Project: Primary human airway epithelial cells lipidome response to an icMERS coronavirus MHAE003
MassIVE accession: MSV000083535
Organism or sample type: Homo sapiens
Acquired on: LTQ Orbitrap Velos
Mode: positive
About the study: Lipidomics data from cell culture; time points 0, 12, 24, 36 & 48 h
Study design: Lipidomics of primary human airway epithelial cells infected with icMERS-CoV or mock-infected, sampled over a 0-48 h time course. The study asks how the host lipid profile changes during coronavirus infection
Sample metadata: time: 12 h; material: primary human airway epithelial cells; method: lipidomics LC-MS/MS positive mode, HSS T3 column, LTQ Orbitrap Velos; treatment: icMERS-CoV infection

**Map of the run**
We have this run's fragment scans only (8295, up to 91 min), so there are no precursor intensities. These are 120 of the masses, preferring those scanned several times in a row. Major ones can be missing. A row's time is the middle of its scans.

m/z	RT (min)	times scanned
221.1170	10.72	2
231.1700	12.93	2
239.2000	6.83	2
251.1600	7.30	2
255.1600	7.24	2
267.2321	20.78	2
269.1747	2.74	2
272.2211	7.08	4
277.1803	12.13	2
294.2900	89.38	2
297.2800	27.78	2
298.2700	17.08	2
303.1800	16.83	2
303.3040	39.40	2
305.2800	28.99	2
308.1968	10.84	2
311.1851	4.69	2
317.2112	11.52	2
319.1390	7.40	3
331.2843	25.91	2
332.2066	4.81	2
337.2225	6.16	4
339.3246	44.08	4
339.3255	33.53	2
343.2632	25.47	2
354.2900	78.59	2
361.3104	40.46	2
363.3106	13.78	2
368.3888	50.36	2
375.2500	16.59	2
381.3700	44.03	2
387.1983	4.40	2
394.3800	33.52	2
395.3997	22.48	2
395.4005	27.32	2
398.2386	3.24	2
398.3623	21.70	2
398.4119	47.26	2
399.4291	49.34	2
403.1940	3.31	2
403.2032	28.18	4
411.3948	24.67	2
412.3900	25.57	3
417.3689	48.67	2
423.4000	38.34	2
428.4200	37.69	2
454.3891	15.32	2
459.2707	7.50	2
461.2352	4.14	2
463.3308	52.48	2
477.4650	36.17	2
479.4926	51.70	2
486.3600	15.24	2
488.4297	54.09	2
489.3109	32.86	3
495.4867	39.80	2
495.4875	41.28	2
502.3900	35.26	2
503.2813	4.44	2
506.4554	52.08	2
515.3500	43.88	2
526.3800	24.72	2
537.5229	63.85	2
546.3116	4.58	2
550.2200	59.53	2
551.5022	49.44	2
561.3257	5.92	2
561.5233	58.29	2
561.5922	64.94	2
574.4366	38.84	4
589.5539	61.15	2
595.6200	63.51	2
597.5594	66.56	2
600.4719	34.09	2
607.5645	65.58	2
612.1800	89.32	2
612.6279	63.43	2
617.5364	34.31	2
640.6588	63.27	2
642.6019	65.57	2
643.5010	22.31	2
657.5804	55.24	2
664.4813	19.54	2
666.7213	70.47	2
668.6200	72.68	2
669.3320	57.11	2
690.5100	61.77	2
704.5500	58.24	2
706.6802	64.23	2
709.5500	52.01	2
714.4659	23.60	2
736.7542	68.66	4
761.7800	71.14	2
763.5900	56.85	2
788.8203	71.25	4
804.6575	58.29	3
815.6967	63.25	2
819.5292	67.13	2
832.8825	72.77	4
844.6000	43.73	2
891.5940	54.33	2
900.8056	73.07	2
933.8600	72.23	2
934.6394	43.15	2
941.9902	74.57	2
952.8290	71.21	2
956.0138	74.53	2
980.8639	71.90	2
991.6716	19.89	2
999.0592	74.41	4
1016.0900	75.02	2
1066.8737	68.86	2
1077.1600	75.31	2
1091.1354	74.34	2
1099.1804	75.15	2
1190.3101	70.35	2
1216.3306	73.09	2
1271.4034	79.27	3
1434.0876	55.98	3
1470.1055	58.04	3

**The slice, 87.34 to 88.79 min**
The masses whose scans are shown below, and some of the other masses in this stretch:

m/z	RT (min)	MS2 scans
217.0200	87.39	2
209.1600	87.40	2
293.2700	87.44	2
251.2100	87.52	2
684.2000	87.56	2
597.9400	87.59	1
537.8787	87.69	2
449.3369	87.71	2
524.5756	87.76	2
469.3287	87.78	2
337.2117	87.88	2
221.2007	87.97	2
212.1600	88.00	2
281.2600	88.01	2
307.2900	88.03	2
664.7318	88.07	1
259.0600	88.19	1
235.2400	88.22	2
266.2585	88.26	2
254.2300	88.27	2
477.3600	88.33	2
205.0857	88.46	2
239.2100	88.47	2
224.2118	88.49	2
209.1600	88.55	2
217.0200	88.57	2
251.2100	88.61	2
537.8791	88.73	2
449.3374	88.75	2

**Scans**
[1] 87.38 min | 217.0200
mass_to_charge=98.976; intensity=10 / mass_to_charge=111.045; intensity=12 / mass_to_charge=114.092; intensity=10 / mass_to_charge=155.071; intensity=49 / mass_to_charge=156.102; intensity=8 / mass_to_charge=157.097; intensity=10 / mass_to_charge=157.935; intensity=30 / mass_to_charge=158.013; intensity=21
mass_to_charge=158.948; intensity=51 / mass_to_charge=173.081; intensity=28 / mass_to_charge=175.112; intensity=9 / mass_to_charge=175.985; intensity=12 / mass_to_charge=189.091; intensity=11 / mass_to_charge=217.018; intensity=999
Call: Unassigned.

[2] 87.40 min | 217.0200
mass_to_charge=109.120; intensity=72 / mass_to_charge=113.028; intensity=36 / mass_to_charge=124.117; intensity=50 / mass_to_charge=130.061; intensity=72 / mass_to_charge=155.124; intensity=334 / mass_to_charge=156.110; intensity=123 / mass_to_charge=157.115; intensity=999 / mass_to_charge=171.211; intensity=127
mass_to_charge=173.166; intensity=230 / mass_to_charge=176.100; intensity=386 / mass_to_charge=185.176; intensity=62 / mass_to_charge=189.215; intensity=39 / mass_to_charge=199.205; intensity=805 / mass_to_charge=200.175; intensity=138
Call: Not annotated.

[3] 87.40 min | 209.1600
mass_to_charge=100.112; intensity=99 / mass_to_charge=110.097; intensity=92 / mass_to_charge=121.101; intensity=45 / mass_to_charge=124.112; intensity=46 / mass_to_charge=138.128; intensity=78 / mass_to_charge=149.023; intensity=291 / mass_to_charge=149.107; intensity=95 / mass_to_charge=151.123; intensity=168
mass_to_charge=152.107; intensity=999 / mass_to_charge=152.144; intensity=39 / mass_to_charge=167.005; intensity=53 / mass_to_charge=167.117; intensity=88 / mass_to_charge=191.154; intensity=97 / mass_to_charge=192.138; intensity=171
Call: Not annotated.

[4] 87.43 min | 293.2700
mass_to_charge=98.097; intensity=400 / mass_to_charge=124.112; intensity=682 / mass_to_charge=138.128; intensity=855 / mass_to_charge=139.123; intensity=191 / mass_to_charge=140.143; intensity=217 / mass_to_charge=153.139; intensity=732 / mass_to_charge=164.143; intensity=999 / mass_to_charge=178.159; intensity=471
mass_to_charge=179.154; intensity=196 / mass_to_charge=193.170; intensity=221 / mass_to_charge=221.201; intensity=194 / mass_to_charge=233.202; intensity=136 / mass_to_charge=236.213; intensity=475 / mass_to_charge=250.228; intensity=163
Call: Likely formula C17H32N4 ([M+H]+, ion C17H33N4+).
Peak assignments: m/z 98.097 C6H12N+; m/z 124.112 C8H14N+; m/z 138.128 C9H16N+; m/z 139.123 C8H15N2+; m/z 140.143 C9H18N+; m/z 153.139 C9H17N2+; m/z 164.143 C11H18N+; m/z 178.159 C12H20N+; m/z 179.154 C11H19N2+; m/z 193.170 C12H21N2+; m/z 221.201 C14H25N2+ (loss of C3H8N2); m/z 233.202 C15H25N2+ (loss of C2H8N2); m/z 236.213 C14H26N3+ (loss of C3H7N); m/z 250.228 C15H28N3+ (loss of C2H5N)

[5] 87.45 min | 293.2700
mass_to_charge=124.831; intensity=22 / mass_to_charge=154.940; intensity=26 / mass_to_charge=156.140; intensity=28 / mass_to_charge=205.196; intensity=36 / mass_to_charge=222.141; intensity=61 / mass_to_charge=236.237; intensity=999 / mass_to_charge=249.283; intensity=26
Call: Likely formula C17H32N4 ([M+H]+, ion C17H33N4+). This scan alone may not settle the call.
Peak assignments: m/z 236.237 C16H30N+ (loss of CH3N3)

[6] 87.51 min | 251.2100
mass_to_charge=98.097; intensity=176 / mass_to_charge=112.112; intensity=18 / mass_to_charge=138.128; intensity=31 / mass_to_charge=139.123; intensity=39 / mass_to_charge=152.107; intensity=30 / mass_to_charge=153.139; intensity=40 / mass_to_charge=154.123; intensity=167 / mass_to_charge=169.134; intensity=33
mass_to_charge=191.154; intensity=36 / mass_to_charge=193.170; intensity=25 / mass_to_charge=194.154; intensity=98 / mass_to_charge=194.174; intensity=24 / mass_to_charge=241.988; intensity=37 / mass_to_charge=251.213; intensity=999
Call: Candidate ion formulas, none certain: C15H27N2O+ 0.68. If right, neutral C15H26N2O, [M+H]+. Assuming C15H27N2O+: assigned product ions: 194.154 C12H20NO+, 193.170 C12H21N2+, 191.154 C12H19N2+, 169.134 C9H17N2O+, 154.123 C9H16NO+, 153.139 C9H17N2+, 152.107 C9H14NO+, 139.123 C8H15N2+, 138.128 C9H16N+, 112.112 C7H14N+, 98.097 C6H12N+.

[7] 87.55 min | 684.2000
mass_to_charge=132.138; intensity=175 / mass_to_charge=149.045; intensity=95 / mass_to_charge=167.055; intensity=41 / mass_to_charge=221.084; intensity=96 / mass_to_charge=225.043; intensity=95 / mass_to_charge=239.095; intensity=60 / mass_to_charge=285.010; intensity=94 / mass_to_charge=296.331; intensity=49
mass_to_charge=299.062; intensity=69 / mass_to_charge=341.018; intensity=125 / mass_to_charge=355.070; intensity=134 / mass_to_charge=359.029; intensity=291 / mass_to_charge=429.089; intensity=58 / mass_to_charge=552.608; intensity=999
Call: Likely siloxane background ion.

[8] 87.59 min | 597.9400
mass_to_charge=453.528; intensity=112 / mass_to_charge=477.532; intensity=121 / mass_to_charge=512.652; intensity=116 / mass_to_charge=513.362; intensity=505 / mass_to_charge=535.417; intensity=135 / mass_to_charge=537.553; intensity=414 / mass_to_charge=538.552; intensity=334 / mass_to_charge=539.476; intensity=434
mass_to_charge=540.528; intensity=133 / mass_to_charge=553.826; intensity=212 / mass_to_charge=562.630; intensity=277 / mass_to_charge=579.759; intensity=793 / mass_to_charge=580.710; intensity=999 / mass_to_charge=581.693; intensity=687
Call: Likely inorganic or metal-containing ion.

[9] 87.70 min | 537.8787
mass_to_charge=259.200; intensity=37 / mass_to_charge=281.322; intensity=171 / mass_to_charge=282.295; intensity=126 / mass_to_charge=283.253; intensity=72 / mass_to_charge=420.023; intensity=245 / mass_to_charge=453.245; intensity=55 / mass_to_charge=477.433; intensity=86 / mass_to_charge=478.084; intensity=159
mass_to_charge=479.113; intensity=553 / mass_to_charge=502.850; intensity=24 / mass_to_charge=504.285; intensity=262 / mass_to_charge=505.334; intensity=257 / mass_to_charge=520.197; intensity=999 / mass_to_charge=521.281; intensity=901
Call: Likely inorganic or metal-containing ion. This scan alone may not settle the call.

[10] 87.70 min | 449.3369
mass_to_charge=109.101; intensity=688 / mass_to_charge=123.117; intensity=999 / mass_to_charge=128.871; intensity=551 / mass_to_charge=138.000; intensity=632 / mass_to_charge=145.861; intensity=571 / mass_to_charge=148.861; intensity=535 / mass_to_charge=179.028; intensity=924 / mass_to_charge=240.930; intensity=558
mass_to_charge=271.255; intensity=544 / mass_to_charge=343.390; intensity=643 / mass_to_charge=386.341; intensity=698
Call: Best ion formula, uncertain: C26H45N2O4+.

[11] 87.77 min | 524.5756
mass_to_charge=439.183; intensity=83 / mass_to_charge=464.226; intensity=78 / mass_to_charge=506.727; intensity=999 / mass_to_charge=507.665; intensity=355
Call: Best ion formula, uncertain: C35H74NO+.

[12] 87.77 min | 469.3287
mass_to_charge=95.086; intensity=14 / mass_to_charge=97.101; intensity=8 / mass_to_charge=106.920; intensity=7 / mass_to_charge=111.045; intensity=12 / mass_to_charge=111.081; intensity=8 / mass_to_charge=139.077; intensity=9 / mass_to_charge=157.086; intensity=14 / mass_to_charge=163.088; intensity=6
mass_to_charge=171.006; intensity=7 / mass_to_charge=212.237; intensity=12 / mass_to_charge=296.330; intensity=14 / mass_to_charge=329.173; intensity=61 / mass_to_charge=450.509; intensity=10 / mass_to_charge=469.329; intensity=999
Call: Best ion formula, uncertain: C28H46NaO4+.
Peak assignments: m/z 95.086 C7H11+; m/z 97.101 C7H13+; m/z 111.045 C6H7O2+; m/z 111.081 C7H11O+; m/z 157.086 C8H13O3+; m/z 329.173 C18H26NaO4+; m/z 469.329 C28H46NaO4+ (precursor)
Possible structures for C28H46O4 [M+Na]+ (probability): 0.06 bis(2-propylheptyl) benzene-1,2-dicarboxylate, CCCCCC(CCC)COC(=O)c1ccccc1C(=O)OCC(CCC)CCCCC; 0.05 bis(3,7-dimethyloctyl) benzene-1,2-dicarboxylate, CC(C)CCCC(C)CCOC(=O)c1ccccc1C(=O)OCCC(C)CCCC(C)C; 0.04 bis(5-methyl-2-propan-2-ylhexyl) benzene-1,2-dicarboxylate, CC(C)CCC(COC(=O)c1ccccc1C(=O)OCC(CCC(C)C)C(C)C)C(C)C; 0.03 Didecyl phthalate, CCCCCCCCCCOC(=O)c1ccccc1C(=O)OCCCCCCCCCC; 0.82 not listed

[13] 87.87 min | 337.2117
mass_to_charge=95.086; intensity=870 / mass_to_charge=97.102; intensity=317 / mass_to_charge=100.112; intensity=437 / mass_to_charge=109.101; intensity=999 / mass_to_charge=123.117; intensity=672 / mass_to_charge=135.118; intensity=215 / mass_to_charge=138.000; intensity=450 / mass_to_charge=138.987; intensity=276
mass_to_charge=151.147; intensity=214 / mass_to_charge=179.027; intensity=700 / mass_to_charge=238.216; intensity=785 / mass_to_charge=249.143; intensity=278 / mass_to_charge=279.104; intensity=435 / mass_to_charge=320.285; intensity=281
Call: Low-mass fragments fit 123.117 C9H15+, 109.101 C8H13+, 100.112 C6H14N+, 97.102 C7H13+, 95.086 C7H11+. Candidate ion formulas, none certain: C18H29N2O4+ 0.12.

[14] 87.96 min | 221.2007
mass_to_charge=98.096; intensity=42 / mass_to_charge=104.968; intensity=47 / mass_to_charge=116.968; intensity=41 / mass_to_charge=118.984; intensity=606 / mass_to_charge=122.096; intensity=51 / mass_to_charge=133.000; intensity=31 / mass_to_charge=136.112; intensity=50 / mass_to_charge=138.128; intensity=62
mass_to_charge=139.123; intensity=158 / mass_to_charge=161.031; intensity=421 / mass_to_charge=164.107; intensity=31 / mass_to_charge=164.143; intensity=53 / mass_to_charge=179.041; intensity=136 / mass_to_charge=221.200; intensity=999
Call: Best ion formula, uncertain: C14H25N2+. Another ion of the same compound would help confirm this.

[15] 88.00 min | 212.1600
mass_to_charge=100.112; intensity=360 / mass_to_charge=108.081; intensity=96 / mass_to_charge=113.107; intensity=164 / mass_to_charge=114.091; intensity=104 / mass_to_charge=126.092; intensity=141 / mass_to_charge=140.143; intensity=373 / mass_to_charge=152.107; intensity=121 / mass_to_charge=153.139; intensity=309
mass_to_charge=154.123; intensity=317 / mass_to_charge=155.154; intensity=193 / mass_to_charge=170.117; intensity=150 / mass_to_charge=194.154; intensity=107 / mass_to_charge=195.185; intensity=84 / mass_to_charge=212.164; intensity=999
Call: Unassigned.

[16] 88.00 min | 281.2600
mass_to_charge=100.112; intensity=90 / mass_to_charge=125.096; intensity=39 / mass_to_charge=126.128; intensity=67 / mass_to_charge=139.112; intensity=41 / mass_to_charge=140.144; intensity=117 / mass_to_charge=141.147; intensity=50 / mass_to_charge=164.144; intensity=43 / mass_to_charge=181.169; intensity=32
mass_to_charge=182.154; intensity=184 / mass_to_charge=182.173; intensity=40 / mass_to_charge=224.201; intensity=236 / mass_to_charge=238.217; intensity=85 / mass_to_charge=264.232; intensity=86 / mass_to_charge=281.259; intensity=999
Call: Likely formula C17H32N2O ([M+H]+, ion C17H33N2O+).
Peak assignments: m/z 100.112 C6H14N+; m/z 125.096 C8H13O+; m/z 126.128 C8H16N+; m/z 139.112 C9H15O+; m/z 140.144 C9H18N+; m/z 164.144 C11H18N+; m/z 181.169 C11H21N2+; m/z 182.154 C11H20NO+ (loss of C6H13N); m/z 224.201 C14H26NO+ (loss of C3H7N); m/z 238.217 C15H28NO+ (loss of C2H5N); m/z 264.232 C17H30NO+ (loss of NH3); m/z 281.259 C17H33N2O+ (precursor)

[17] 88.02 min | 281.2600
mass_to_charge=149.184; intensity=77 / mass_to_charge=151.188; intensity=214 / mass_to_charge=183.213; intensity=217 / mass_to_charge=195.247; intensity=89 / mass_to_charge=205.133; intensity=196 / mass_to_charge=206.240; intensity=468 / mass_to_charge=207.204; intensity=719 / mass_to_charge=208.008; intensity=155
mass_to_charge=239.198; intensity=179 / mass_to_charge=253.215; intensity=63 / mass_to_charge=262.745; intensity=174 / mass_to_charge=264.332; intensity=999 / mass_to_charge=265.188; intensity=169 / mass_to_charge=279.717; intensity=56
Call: Best ion formula, uncertain: C17H33N2O+. This scan alone may not settle the call. Some main peaks are unassigned, so the spectrum may be mixed.

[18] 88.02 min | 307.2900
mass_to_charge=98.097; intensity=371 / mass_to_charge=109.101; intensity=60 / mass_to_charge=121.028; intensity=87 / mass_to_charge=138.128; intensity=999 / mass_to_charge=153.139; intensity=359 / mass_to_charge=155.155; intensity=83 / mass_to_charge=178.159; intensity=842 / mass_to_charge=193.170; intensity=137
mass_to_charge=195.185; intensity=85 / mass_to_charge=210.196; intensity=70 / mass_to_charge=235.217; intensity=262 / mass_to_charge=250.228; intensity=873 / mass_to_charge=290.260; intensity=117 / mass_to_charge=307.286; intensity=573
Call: Low-mass fragments fit 98.097 C6H12N+.

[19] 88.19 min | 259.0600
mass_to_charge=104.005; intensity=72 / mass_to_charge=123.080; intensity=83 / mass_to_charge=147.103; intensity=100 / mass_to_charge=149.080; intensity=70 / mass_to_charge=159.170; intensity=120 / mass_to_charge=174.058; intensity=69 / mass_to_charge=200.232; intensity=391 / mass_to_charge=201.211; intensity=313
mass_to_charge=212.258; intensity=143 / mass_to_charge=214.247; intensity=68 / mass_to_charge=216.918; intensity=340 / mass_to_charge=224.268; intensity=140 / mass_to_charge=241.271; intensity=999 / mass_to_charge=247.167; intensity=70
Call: Best ion formula, uncertain: C14H11O5+. This scan alone may not settle the call. Some main peaks are unassigned, so the spectrum may be mixed.

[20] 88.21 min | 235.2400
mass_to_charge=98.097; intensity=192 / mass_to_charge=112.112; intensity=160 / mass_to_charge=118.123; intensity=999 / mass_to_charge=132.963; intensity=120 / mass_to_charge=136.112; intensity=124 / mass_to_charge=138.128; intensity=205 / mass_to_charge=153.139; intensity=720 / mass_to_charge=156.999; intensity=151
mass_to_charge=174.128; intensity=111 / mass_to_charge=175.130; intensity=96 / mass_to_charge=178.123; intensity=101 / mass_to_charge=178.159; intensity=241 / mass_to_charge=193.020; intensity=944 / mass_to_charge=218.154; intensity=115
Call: Possibly a dimer of the ion at 118.123. Low-mass fragments fit 118.123 C6H16NO+.

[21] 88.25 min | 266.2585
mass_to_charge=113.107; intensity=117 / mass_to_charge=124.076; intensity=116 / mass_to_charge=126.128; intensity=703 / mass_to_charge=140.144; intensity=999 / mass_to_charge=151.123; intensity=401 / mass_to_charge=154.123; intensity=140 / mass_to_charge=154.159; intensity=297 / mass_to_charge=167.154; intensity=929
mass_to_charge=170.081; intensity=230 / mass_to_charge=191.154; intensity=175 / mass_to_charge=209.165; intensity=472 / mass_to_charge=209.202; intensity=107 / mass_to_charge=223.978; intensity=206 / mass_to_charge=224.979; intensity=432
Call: Low-mass fragments fit 167.154 C10H19N2+, 154.159 C10H20N+, 151.123 C9H15N2+, 140.144 C9H18N+, 126.128 C8H16N+, 113.107 C6H13N2+. Candidate ion formulas, none certain: C16H32N3+ 0.11.

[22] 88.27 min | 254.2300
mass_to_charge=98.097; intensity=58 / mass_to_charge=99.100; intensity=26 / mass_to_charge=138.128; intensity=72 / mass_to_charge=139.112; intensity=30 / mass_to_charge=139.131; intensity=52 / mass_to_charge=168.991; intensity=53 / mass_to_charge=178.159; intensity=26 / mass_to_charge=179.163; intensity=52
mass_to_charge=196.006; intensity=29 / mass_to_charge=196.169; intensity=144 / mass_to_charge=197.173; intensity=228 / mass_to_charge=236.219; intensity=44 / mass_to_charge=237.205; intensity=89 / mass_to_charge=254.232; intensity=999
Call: Best ion formula, uncertain: C15H29N2O+. What was isolated is the M+1 isotope of that ion.

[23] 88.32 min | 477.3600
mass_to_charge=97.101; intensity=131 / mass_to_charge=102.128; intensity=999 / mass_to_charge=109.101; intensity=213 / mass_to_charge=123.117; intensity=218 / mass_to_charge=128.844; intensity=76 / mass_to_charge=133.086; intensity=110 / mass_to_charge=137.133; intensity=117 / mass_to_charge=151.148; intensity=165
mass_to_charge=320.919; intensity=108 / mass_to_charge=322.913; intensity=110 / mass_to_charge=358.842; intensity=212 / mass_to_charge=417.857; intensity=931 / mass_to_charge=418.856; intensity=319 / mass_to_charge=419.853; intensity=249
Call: Low-mass fragments fit 151.148 C11H19+, 137.133 C10H17+, 123.117 C9H15+, 109.101 C8H13+, 102.128 C6H16N+, 97.101 C7H13+.

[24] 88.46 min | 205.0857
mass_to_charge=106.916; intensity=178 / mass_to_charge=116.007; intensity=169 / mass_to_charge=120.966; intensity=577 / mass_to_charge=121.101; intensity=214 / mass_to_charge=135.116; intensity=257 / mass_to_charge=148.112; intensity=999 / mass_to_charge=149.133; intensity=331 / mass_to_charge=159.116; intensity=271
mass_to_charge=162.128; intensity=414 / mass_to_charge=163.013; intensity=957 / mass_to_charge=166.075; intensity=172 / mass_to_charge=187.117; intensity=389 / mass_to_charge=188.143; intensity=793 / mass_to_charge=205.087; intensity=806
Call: Best ion formula, uncertain: C12H13O3+. This scan alone may not settle the call.

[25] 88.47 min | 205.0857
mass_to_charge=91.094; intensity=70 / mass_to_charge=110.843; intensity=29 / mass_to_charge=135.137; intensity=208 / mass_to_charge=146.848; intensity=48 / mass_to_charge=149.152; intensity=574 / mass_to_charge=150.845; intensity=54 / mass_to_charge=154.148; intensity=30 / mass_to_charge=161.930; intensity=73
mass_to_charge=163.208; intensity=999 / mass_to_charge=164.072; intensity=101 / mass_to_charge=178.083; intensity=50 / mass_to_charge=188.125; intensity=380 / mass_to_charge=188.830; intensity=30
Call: Best ion formula, uncertain: C12H13O3+. This scan alone may not settle the call. Some main peaks are unassigned, so the spectrum may be mixed.

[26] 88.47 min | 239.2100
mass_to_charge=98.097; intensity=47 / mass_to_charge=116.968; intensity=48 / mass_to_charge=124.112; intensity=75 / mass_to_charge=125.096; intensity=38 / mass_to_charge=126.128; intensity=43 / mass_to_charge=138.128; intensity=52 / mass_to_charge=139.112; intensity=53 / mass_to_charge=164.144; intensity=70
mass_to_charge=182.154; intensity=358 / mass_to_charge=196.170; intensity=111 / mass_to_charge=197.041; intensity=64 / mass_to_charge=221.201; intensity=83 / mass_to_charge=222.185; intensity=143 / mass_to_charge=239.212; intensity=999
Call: Likely formula C14H26N2O ([M+H]+, ion C14H27N2O+).
Peak assignments: m/z 98.097 C6H12N+; m/z 124.112 C8H14N+; m/z 125.096 C8H13O+; m/z 126.128 C8H16N+; m/z 138.128 C9H16N+; m/z 139.112 C9H15O+; m/z 164.144 C11H18N+ (loss of C3H9NO); m/z 182.154 C11H20NO+ (loss of C3H7N); m/z 196.170 C12H22NO+ (loss of C2H5N); m/z 221.201 C14H25N2+ (loss of H2O); m/z 222.185 C14H24NO+ (loss of NH3); m/z 239.212 C14H27N2O+ (precursor)

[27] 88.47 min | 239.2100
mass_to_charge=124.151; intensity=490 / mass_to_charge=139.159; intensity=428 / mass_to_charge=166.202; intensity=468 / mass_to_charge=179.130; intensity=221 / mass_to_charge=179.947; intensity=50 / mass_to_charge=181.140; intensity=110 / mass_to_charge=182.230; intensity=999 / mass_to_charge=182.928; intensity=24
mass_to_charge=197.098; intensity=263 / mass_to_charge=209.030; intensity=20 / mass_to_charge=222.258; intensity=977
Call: Composition C14H27N2O+; not identified further. This scan alone may not settle the call. Some main peaks are unassigned, so the spectrum may be mixed.

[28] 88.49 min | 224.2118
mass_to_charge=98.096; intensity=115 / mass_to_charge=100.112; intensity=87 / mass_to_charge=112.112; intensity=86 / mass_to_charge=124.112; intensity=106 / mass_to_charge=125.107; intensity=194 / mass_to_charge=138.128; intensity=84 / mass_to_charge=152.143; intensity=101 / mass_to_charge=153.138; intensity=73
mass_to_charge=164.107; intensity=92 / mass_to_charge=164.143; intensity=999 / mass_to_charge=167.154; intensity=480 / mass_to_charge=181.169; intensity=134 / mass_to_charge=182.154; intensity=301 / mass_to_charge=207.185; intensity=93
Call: Likely formula C13H25N3 ([M+H]+, ion C13H26N3+).
Peak assignments: m/z 98.096 C6H12N+; m/z 100.112 C6H14N+; m/z 112.112 C7H14N+; m/z 124.112 C8H14N+; m/z 125.107 C7H13N2+ (loss of C6H13N); m/z 138.128 C9H16N+ (loss of C4H10N2); m/z 152.143 C10H18N+ (loss of C3H8N2); m/z 153.138 C9H17N2+ (loss of C4H9N); m/z 164.143 C11H18N+ (loss of C2H8N2); m/z 167.154 C10H19N2+ (loss of C3H7N); m/z 181.169 C11H21N2+ (loss of C2H5N); m/z 207.185 C13H23N2+ (loss of NH3)
Possible structures for C13H25N3 [M+H]+ (probability): 0.11 CC(C)C1N2CC3(C)CN1CC(C)(C2)C3N; 0.89 not listed

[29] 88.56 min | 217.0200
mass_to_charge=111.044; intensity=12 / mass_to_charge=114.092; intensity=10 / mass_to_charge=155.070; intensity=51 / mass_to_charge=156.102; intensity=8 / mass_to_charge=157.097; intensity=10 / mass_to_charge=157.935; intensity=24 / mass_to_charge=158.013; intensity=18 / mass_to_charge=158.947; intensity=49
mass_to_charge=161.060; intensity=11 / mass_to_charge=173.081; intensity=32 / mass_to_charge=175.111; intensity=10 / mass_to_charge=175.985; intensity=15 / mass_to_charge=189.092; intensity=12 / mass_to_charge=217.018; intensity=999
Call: Not annotated.

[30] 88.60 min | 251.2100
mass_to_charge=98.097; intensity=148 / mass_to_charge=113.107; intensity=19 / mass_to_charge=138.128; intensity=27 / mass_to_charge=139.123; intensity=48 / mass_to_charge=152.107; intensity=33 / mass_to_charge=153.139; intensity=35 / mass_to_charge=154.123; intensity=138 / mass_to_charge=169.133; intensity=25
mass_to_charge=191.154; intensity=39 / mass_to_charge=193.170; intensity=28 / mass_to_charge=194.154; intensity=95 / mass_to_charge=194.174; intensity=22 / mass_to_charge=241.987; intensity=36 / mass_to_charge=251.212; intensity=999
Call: Candidate ion formulas, none certain: C15H27N2O+ 0.82. If right, neutral C15H26N2O, [M+H]+. Assuming C15H27N2O+: fragments: 194.154 C12H20NO+, 193.170 C12H21N2+, 191.154 C12H19N2+, 169.133 C9H17N2O+, 154.123 C9H16NO+, 153.139 C9H17N2+, 152.107 C9H14NO+, 139.123 C8H15N2+, 138.128 C9H16N+, 113.107 C6H13N2+, 98.097 C6H12N+.

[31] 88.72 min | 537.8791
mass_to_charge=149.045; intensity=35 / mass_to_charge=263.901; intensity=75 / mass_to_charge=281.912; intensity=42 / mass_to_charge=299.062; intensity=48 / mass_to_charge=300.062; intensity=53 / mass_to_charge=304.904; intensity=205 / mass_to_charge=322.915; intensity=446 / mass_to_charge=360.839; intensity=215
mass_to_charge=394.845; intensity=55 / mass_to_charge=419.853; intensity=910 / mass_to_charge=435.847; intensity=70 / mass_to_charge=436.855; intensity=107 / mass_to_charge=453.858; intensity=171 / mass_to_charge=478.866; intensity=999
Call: Likely inorganic or metal-containing ion.

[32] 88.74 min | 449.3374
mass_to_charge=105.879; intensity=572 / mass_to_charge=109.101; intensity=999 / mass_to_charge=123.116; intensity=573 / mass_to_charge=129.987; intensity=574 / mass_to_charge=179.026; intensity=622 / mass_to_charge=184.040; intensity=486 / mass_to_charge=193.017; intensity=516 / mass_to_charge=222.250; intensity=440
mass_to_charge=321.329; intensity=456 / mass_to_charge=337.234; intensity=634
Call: Best ion formula, uncertain: C26H45N2O4+. This scan alone may not settle the call.

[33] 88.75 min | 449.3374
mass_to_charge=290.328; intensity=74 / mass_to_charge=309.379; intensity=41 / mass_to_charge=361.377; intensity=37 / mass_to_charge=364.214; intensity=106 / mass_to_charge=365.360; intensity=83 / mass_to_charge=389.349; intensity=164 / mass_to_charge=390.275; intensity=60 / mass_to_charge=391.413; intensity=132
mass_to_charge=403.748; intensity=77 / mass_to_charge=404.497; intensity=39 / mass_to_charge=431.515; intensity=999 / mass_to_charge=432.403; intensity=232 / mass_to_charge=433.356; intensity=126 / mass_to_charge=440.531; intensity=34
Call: Best ion formula, uncertain: C26H45N2O4+. This scan alone may not settle the call. Some main peaks are unassigned, so the spectrum may be mixed.

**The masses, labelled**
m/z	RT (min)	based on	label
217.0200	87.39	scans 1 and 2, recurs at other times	not assigned (perhaps background, or a peak's tail)
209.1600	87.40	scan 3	not assigned
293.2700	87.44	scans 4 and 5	probably C17H32N4 [M+H]+
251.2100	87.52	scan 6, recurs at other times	not assigned (perhaps background, or a peak's tail)
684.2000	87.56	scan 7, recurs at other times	probably a siloxane background ion (perhaps background, or a peak's tail)
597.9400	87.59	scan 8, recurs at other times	probably an inorganic or metal-containing ion (perhaps background, or a peak's tail)
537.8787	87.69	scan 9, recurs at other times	probably an inorganic or metal-containing ion (perhaps background, or a peak's tail)
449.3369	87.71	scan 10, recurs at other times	tentatively C26H45N2O4+ (perhaps background, or a peak's tail)
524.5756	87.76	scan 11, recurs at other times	tentatively C35H74NO+ (perhaps background, or a peak's tail)
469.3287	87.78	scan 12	tentatively C28H46NaO4+
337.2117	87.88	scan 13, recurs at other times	not assigned (perhaps background, or a peak's tail)
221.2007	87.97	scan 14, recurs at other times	tentatively C14H25N2+ (perhaps background, or a peak's tail)
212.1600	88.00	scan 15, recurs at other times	not assigned (perhaps background, or a peak's tail)
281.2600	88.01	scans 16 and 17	probably C17H32N2O [M+H]+
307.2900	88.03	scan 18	not assigned
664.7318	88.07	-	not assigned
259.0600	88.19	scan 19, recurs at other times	tentatively C14H11O5+ (the spectrum may be mixed) (perhaps background, or a peak's tail)
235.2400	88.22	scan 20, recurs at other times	not assigned (perhaps background, or a peak's tail)
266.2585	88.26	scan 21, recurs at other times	not assigned (perhaps background, or a peak's tail)
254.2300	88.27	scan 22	perhaps an isotope peak of C15H29N2O+
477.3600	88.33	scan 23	not assigned
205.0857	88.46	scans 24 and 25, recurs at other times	tentatively C12H13O3+ (perhaps background, or a peak's tail)
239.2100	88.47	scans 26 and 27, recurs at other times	probably C14H26N2O [M+H]+ (perhaps background, or a peak's tail)
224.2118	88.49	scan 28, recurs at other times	probably C13H25N3 [M+H]+ (perhaps background, or a peak's tail)
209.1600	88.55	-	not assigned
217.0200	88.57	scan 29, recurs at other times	not assigned (perhaps background, or a peak's tail)
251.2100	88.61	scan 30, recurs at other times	not assigned (perhaps background, or a peak's tail)
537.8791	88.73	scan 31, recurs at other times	probably an inorganic or metal-containing ion (perhaps background, or a peak's tail)
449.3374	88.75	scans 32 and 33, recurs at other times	tentatively C26H45N2O4+ (perhaps background, or a peak's tail)